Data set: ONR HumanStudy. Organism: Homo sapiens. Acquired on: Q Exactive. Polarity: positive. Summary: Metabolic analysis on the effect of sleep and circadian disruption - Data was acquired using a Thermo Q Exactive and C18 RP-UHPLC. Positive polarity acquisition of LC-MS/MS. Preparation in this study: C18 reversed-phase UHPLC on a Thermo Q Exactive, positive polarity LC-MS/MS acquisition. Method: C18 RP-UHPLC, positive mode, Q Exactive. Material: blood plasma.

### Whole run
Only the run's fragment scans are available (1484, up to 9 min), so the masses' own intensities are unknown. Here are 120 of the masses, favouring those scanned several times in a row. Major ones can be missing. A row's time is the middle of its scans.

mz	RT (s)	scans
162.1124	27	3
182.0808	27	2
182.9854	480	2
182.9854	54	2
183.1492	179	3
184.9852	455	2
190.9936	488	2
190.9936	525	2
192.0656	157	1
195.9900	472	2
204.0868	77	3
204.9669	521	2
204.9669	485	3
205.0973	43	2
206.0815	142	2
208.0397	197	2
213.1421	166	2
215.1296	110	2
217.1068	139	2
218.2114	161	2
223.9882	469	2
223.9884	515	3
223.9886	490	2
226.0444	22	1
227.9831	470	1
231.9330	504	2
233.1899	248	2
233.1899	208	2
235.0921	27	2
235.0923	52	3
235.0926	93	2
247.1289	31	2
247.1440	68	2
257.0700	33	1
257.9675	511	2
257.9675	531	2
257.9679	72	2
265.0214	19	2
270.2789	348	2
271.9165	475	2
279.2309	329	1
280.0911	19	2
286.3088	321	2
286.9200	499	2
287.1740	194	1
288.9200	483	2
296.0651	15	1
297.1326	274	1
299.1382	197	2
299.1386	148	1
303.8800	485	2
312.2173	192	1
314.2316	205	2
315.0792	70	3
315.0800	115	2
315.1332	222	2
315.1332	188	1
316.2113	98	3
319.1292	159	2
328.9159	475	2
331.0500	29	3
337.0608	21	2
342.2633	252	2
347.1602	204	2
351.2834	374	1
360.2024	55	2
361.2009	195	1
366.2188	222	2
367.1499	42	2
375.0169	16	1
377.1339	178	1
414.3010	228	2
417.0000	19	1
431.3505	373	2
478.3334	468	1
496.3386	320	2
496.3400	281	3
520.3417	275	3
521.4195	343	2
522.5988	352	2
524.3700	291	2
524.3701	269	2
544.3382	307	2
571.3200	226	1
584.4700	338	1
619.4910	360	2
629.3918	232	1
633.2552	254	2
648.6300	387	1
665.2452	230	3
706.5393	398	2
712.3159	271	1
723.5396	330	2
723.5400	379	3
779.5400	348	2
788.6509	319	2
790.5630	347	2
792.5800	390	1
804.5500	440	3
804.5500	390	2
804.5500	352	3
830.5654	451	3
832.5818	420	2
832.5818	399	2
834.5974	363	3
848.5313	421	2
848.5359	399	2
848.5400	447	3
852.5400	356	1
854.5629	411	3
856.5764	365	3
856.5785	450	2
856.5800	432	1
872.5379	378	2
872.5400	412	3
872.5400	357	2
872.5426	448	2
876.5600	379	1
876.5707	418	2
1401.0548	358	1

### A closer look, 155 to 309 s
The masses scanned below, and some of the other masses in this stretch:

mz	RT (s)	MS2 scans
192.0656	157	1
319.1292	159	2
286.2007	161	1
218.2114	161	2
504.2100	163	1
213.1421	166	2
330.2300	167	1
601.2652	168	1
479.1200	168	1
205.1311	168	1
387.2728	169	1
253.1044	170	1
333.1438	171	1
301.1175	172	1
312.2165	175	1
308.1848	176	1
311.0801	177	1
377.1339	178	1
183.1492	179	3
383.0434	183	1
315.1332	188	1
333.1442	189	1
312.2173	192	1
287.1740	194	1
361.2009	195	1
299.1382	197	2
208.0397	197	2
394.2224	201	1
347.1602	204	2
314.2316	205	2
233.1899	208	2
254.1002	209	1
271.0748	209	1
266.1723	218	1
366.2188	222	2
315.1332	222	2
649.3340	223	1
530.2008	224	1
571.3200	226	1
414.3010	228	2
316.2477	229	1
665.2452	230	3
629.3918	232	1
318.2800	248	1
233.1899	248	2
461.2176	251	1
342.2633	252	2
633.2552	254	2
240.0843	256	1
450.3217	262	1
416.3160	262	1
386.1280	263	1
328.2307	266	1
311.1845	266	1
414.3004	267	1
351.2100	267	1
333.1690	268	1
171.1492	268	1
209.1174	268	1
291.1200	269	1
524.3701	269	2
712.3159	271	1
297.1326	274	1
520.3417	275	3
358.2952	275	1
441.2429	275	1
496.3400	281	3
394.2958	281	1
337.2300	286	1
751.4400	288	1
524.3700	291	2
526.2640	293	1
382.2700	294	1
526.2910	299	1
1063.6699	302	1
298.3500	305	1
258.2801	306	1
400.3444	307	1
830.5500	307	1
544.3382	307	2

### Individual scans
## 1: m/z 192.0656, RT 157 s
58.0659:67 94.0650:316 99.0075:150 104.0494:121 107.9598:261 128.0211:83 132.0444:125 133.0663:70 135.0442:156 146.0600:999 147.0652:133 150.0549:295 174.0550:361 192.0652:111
Likely formula C10H9NO3 ([M+H]+, ion C10H10NO3+). Estimated probability 0.84.
Annotated peaks:
  94.0650 = C6H8N+ loss of C4H2O3
  99.0075 = C4H3O3+ loss of C6H7N
  104.0494 = C7H6N+ loss of C3H4O3
  132.0444 = C8H6NO+ loss of C2H4O2
  135.0442 = C8H7O2+ loss of C2H3NO
  146.0600 = C9H8NO+ loss of CH2O2
  150.0549 = C8H8NO2+ loss of C2H2O
  174.0550 = C10H8NO2+ loss of H2O
  192.0652 = C10H10NO3+ precursor

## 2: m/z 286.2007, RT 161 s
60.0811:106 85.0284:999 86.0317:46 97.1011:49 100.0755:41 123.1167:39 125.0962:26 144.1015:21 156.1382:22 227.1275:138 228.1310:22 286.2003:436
The ion is C15H28NO4+. Estimated probability 1.00. Likely class: Fatty Acyls.
Annotated peaks:
  60.0811 = C3H10N+
  85.0284 = C4H5O2+
  97.1011 = C7H13+
  100.0755 = C5H10NO+
  227.1275 = C12H19O4+ loss of C3H9N
  286.2003 = C15H28NO4+ precursor

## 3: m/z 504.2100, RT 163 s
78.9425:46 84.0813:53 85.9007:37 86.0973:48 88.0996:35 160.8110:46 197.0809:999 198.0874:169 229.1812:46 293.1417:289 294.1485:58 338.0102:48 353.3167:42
The ion is C22H34NO12+. Estimated probability 0.99.
Annotated peaks:
  197.0809 = C10H13O4+
  198.0874 = C10H14O4+•
  229.1812 = C13H25O3+
  293.1417 = C19H19NO2+•
  294.1485 = C19H20NO2+

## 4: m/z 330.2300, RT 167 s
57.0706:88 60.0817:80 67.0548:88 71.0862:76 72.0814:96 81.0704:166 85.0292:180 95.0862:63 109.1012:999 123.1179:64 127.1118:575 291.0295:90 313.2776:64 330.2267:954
The ion is C17H32NO5+. Estimated probability 1.00.
Annotated peaks:
  57.0706 = C4H9+
  60.0817 = C3H10N+
  67.0548 = C5H7+
  71.0862 = C5H11+
  72.0814 = C4H10N+
  81.0704 = C6H9+
  85.0292 = C4H5O2+
  95.0862 = C7H11+
  109.1012 = C8H13+
  127.1118 = C8H15O+
  330.2267 = C17H32NO5+ precursor

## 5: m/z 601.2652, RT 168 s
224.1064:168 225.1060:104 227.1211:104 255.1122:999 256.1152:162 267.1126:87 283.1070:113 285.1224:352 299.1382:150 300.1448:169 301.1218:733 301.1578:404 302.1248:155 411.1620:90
Likely formula C33H36N4O7 ([M+H]+, ion C33H37N4O7+). Estimated probability 0.97.
Annotated peaks:
  224.1064 = C15H14NO+
  255.1122 = C15H15N2O2+
  267.1126 = C16H15N2O2+
  283.1070 = C16H15N2O3+
  285.1224 = C16H17N2O3+
  299.1382 = C17H19N2O3+
  300.1448 = C14H22NO6+
  301.1218 = C21H17O2+
  301.1578 = C22H21O+

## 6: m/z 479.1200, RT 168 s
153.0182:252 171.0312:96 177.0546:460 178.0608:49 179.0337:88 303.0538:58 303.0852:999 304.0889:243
The ion is C22H23O12+. Estimated probability 1.00. Likely class: Flavonoids.
Annotated peaks:
  153.0182 = C7H5O4+
  177.0546 = C10H9O3+
  179.0337 = C9H7O4+
  303.0538 = C8H15O12+
  303.0852 = C16H15O6+

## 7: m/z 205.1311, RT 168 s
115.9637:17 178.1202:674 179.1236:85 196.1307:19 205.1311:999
The ion is C10H18N2NaO+. Estimated probability 0.94.
Annotated peaks:
  178.1202 = C9H17NNaO+ loss of HCN
  205.1311 = C10H18N2NaO+ precursor

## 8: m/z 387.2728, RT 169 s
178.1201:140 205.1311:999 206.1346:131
The ion is C20H36N4NaO2+. Estimated probability 0.98.
Annotated peaks:
  178.1201 = C9H17NNaO+
  205.1311 = C10H18N2NaO+

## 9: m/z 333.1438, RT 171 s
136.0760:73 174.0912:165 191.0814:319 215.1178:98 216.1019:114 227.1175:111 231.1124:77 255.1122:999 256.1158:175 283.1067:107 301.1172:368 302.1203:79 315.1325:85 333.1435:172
Likely formula C17H20N2O5 ([M+H]+, ion C17H21N2O5+). Estimated probability 0.96.
Annotated peaks:
  136.0760 = C8H10NO+
  174.0912 = C11H12NO+
  191.0814 = C10H11N2O2+
  215.1178 = C13H15N2O+
  216.1019 = C13H14NO2+
  227.1175 = C14H15N2O+
  231.1124 = C13H15N2O2+
  255.1122 = C15H15N2O2+ loss of C2H6O3
  283.1067 = C16H15N2O3+
  301.1172 = C16H17N2O4+ loss of CH4O
  315.1325 = C17H19N2O4+ loss of H2O
  333.1435 = C17H21N2O5+ precursor

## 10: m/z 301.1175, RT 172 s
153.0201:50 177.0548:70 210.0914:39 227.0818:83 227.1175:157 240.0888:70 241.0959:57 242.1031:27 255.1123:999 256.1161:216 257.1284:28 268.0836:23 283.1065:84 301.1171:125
The ion is C16H17N2O4+. Estimated probability 1.00.
Annotated peaks:
  177.0548 = C10H9O3+
  227.0818 = C13H11N2O2+ loss of C3H6O2
  227.1175 = C14H15N2O+ loss of C2H2O3
  241.0959 = C14H13N2O2+ loss of C2H4O2
  255.1123 = C15H15N2O2+ loss of CH2O2
  283.1065 = C16H15N2O3+ loss of H2O
  301.1171 = C16H17N2O4+ precursor

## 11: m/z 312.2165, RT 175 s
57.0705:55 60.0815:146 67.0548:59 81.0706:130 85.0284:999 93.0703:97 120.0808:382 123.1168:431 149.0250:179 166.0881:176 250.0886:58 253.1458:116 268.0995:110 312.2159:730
The ion is C17H30NO4+. Estimated probability 0.99.
Annotated peaks:
  57.0705 = C4H9+
  60.0815 = C3H10N+
  67.0548 = C5H7+
  81.0706 = C6H9+
  85.0284 = C4H5O2+
  93.0703 = C7H9+
  120.0808 = C8H10N+
  123.1168 = C9H15+
  312.2159 = C17H30NO4+ precursor

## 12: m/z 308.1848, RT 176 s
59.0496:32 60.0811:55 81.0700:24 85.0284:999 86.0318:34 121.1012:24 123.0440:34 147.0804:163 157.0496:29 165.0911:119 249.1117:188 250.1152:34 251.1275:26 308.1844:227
The ion is C17H26NO4+. Estimated probability 1.00.
Annotated peaks:
  60.0811 = C3H10N+
  85.0284 = C4H5O2+
  147.0804 = C10H11O+
  165.0911 = C10H13O2+
  249.1117 = C14H17O4+ loss of C3H9N
  308.1844 = C17H26NO4+ precursor

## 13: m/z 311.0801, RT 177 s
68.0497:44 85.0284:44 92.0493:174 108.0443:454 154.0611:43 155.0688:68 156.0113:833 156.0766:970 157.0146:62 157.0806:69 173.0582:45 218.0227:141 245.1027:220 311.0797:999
Level 2: Sulfadimethoxine | C12H14N4O4S | [M+H]+ | COc1cc(NS(=O)(=O)c2ccc(N)cc2)nc(OC)n1 The isomer Sulfadoxine (COc1ncnc(NS(=O)(=O)c2ccc(N)cc2)c1OC) fits about as well.
Annotated peaks:
  92.0493 = C6H6N+
  108.0443 = C6H6NO+
  154.0611 = C6H8N3O2+
  156.0113 = C6H6NO2S+
  156.0766 = C6H10N3O2+
  218.0227 = C6H8N3O4S+ loss of C6H7N
  245.1027 = C12H13N4O2+ loss of H2O2S
  311.0797 = C12H15N4O4S+ precursor

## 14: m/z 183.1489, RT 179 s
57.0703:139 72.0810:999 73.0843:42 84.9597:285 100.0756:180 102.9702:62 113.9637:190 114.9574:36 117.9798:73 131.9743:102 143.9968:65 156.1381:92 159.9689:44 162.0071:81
Likely formula C10H18N2O ([M+H]+, ion C10H19N2O+). Estimated probability 0.92.
Annotated peaks:
  57.0703 = C4H9+
  72.0810 = C4H10N+
  100.0756 = C5H10NO+ loss of C5H9N
  156.1381 = C9H18NO+ loss of HCN

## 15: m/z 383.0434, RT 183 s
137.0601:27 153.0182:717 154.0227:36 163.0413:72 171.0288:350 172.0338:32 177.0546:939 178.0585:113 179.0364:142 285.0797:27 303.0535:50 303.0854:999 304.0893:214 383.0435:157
Likely formula C16H14O9S ([M+H]+, ion C16H15O9S+). Estimated probability 1.00.
Annotated peaks:
  153.0182 = C7H5O4+
  171.0288 = C7H7O5+
  177.0546 = C10H9O3+
  303.0854 = C16H15O6+ loss of SO3
  383.0435 = C16H15O9S+ precursor
Ranked candidates for C16H14O9S [M+H]+:
  hesperetin 3'-O-sulfate, COc1ccc(C2CC(=O)c3c(O)cc(O)cc3O2)cc1OS(=O)(=O)O: 0.08
  Hesperetin 5-sulfate, COc1ccc(C2CC(=O)c3c(cc(O)cc3OS(=O)(=O)O)O2)cc1O: 0.03
  COc1ccc(C=CC(=O)c2c(O)cc(O)cc2O)cc1OS(=O)(=O)O: 0.03
  something else: 0.86

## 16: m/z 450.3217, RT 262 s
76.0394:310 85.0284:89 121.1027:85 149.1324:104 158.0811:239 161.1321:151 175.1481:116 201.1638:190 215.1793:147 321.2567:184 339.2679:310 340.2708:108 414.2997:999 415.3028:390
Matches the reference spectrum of Glycoursodeoxycholic acid. Formula C26H43NO5, ion [M+H]+, structure CC(CCC(=O)NCC(=O)O)C1CCC2C3C(O)CC4CC(O)CCC4(C)C3CCC12C.
Annotated peaks:
  76.0394 = C2H6NO2+
  149.1324 = C11H17+
  158.0811 = C7H12NO3+ (*C(C)CCC(=O)NCC(=O)O)
  161.1321 = C12H17+
  175.1481 = C13H19+
  201.1638 = C15H21+
  215.1793 = C16H23+
  321.2567 = C24H33+
  339.2679 = C24H35O+
  414.2997 = C26H40NO3+ loss of 2 H2O

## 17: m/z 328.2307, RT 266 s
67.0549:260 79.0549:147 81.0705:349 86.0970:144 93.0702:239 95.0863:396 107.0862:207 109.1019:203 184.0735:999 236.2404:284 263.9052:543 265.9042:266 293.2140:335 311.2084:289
By mass alone: 109.1019 C8H13+, 107.0862 C8H11+, 95.0863 C7H11+, 93.0702 C7H9+, 86.0970 C5H12N+, 81.0705 C6H9+, 79.0549 C6H7+, 67.0549 C5H7+. No formula scored well. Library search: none.

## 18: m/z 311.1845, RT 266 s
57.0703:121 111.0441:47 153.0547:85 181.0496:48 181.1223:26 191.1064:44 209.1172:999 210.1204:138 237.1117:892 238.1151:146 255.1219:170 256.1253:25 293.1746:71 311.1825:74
Likely formula C17H26O5 ([M+H]+, ion C17H27O5+). Estimated probability 0.82.
Annotated peaks:
  57.0703 = C4H9+
  111.0441 = C6H7O2+
  153.0547 = C8H9O3+
  181.0496 = C9H9O4+
  191.1064 = C12H15O2+
  209.1172 = C12H17O3+
  237.1117 = C13H17O4+ loss of C4H10O
  255.1219 = C13H19O5+ loss of C4H8
  293.1746 = C17H25O4+ loss of H2O
  311.1825 = C17H27O5+ precursor

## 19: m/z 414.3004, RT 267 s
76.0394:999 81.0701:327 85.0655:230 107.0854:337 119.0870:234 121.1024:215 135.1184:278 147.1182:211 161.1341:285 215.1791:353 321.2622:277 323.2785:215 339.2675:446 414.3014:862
Comes out with scan 16, and the two masses fit one molecule, C26H43NO5, as [M+H]+ there and [M+H-2H2O]+ here. The ion is then C26H40NO3+.
Annotated peaks:
  76.0394 = C2H6NO2+
  81.0701 = C6H9+
  85.0655 = C5H9O+
  107.0854 = C8H11+
  215.1791 = C16H23+
  339.2675 = C24H35O+ loss of C2H5NO2
  414.3014 = C26H40NO3+ precursor
Ranked candidates for C26H41NO4 [M+H-H2O]+:
  CC(CCC(=O)NCC(=O)O)C1CCC2C3CC=C4CC(O)CCC4(C)C3CCC12C: 0.21
  something else: 0.79

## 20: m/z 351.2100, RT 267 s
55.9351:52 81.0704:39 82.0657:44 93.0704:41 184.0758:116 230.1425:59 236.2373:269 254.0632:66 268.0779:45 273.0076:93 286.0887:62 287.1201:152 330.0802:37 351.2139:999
Likely metal adduct ion. Estimated probability 0.56.

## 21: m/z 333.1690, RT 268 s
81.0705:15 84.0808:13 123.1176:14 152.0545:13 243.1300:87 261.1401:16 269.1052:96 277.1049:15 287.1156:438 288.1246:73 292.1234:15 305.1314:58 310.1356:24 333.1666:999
Appears at about the same time as scan 18, and the two masses fit one molecule, C17H26O5, as [M+H]+ there and [M+Na]+ here. The ion is then C17H26NaO5+.

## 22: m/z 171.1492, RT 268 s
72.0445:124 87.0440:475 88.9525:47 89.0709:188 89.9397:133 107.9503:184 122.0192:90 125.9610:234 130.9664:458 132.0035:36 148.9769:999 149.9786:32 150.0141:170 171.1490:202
Tentative composition C9H19N2O+. Much of the strong signal is not assigned to this ion.

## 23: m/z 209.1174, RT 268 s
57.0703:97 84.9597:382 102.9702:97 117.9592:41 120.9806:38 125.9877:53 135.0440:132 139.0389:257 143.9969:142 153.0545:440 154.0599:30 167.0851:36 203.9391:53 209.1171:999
Tentative composition C12H17O3+. May be an in-source fragment. Estimated probability 0.70.
Annotated peaks:
  57.0703 = C4H9+
  135.0440 = C8H7O2+ loss of C4H10O
  139.0389 = C7H7O3+ loss of C5H10
  153.0545 = C8H9O3+ loss of C4H8
  209.1171 = C12H17O3+ precursor

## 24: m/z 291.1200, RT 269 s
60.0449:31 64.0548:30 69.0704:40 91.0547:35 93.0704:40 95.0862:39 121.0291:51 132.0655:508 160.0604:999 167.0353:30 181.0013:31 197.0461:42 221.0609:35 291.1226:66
The ion is C14H20NaO5+. Another ion of the same compound would help confirm this. Much of the strong signal is not assigned to this ion.

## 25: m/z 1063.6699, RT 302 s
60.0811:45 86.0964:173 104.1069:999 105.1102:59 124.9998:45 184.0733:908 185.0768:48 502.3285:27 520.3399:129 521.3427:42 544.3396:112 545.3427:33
By mass alone: 104.1069 C5H14NO+, 86.0964 C5H12N+. Possible markers: 104.1069 (choline). No formula scored well. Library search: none.

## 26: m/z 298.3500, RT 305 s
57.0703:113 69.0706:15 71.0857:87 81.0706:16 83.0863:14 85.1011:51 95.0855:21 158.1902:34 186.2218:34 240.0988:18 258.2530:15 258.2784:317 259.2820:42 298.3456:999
By mass alone: 95.0855 C7H11+, 85.1011 C6H13+, 81.0706 C6H9+, 71.0857 C5H11+, 57.0703 C4H9+. No formula scored well. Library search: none.

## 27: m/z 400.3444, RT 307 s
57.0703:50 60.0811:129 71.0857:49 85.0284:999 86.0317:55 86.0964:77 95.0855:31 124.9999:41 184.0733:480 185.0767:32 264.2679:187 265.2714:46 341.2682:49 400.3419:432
By mass alone: 86.0964 C5H12N+, 85.0284 C4H5O2+, 60.0811 C3H10N+. Possible markers: 85.0284 (the acylcarnitine marker). No formula scored well. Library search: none.

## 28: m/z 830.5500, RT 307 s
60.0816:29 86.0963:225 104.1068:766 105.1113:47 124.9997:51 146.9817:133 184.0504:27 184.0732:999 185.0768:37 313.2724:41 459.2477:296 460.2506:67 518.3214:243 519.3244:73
Tentative composition C42H82NNaO11P+. Estimated probability 0.78.
Annotated peaks:
  86.0963 = C5H12N+
  104.1068 = C5H14NO+
  146.9817 = C2H5NaO4P+
  313.2724 = C19H37O3+

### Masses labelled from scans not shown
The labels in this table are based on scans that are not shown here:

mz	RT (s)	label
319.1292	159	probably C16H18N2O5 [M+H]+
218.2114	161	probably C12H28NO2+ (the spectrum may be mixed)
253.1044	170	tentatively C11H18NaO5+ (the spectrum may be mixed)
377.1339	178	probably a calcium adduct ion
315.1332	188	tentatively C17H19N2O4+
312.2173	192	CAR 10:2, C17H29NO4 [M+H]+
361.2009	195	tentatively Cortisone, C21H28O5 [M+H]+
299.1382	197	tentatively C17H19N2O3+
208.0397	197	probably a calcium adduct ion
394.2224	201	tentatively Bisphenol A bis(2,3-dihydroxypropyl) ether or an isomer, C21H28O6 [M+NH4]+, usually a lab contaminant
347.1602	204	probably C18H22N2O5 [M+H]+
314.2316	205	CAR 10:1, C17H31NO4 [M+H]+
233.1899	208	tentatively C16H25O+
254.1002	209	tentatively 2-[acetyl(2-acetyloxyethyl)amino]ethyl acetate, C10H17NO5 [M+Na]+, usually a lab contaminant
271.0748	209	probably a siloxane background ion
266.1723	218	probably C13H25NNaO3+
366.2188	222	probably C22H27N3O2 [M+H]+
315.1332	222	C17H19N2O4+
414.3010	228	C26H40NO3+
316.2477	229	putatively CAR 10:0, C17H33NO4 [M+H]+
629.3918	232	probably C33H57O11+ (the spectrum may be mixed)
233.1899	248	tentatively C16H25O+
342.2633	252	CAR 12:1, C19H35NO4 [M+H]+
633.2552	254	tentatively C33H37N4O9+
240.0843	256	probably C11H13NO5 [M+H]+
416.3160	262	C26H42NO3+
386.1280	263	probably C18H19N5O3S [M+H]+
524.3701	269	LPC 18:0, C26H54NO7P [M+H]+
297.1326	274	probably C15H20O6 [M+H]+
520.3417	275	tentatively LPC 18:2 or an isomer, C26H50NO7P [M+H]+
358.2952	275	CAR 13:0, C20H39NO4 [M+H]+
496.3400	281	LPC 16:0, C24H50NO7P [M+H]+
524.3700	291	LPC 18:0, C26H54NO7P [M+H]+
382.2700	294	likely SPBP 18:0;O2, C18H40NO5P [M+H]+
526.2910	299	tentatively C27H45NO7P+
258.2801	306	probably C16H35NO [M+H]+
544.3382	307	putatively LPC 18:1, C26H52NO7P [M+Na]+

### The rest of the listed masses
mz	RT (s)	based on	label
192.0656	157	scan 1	probably C10H9NO3 [M+H]+
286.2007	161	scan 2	C15H28NO4+
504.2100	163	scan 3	C22H34NO12+
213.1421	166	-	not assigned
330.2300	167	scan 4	C17H32NO5+
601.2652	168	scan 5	probably C33H36N4O7 [M+H]+
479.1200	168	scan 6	C22H23O12+
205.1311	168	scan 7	C10H18N2NaO+
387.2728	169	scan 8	C20H36N4NaO2+
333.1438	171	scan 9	probably C17H20N2O5 [M+H]+
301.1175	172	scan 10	C16H17N2O4+
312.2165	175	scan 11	C17H30NO4+
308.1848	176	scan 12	C17H26NO4+
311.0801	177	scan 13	putatively Sulfadimethoxine or an isomer, C12H14N4O4S [M+H]+, often an added standard
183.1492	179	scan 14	probably C10H18N2O [M+H]+
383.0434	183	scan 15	probably C16H14O9S [M+H]+
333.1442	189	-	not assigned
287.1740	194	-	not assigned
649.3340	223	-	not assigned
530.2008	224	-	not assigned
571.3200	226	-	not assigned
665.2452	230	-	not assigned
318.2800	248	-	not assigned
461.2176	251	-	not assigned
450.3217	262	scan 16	putatively Glycoursodeoxycholic acid, C26H43NO5 [M+H]+
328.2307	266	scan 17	not assigned
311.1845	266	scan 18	probably C17H26O5 [M+H]+
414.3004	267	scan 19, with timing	probably [M+H-2H2O]+ of the molecule that gives 450.3217 (putatively Glycoursodeoxycholic acid)
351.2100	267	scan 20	probably a metal adduct ion
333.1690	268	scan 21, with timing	probably [M+Na]+ of the molecule that gives 311.1845 (C17H26O5)
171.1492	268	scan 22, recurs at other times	tentatively C9H19N2O+ (the spectrum may be mixed) (perhaps background, or a peak's tail)
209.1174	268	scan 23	tentatively C12H17O3+
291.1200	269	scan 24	probably C14H20NaO5+ (the spectrum may be mixed)
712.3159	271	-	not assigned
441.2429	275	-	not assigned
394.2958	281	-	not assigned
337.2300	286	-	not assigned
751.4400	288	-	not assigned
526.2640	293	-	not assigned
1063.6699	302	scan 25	not assigned
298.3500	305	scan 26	not assigned
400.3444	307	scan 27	not assigned
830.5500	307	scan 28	tentatively C42H82NNaO11P+

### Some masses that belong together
- At 262 s, 2 masses probably come from one molecule, putatively Glycoursodeoxycholic acid (C26H43NO5): 450.3217 [M+H]+ and 414.3004 [M+H-2H2O]+.
- At 266 s, 2 masses probably come from one molecule, C17H26O5: 311.1845 [M+H]+ and 333.1690 [M+Na]+.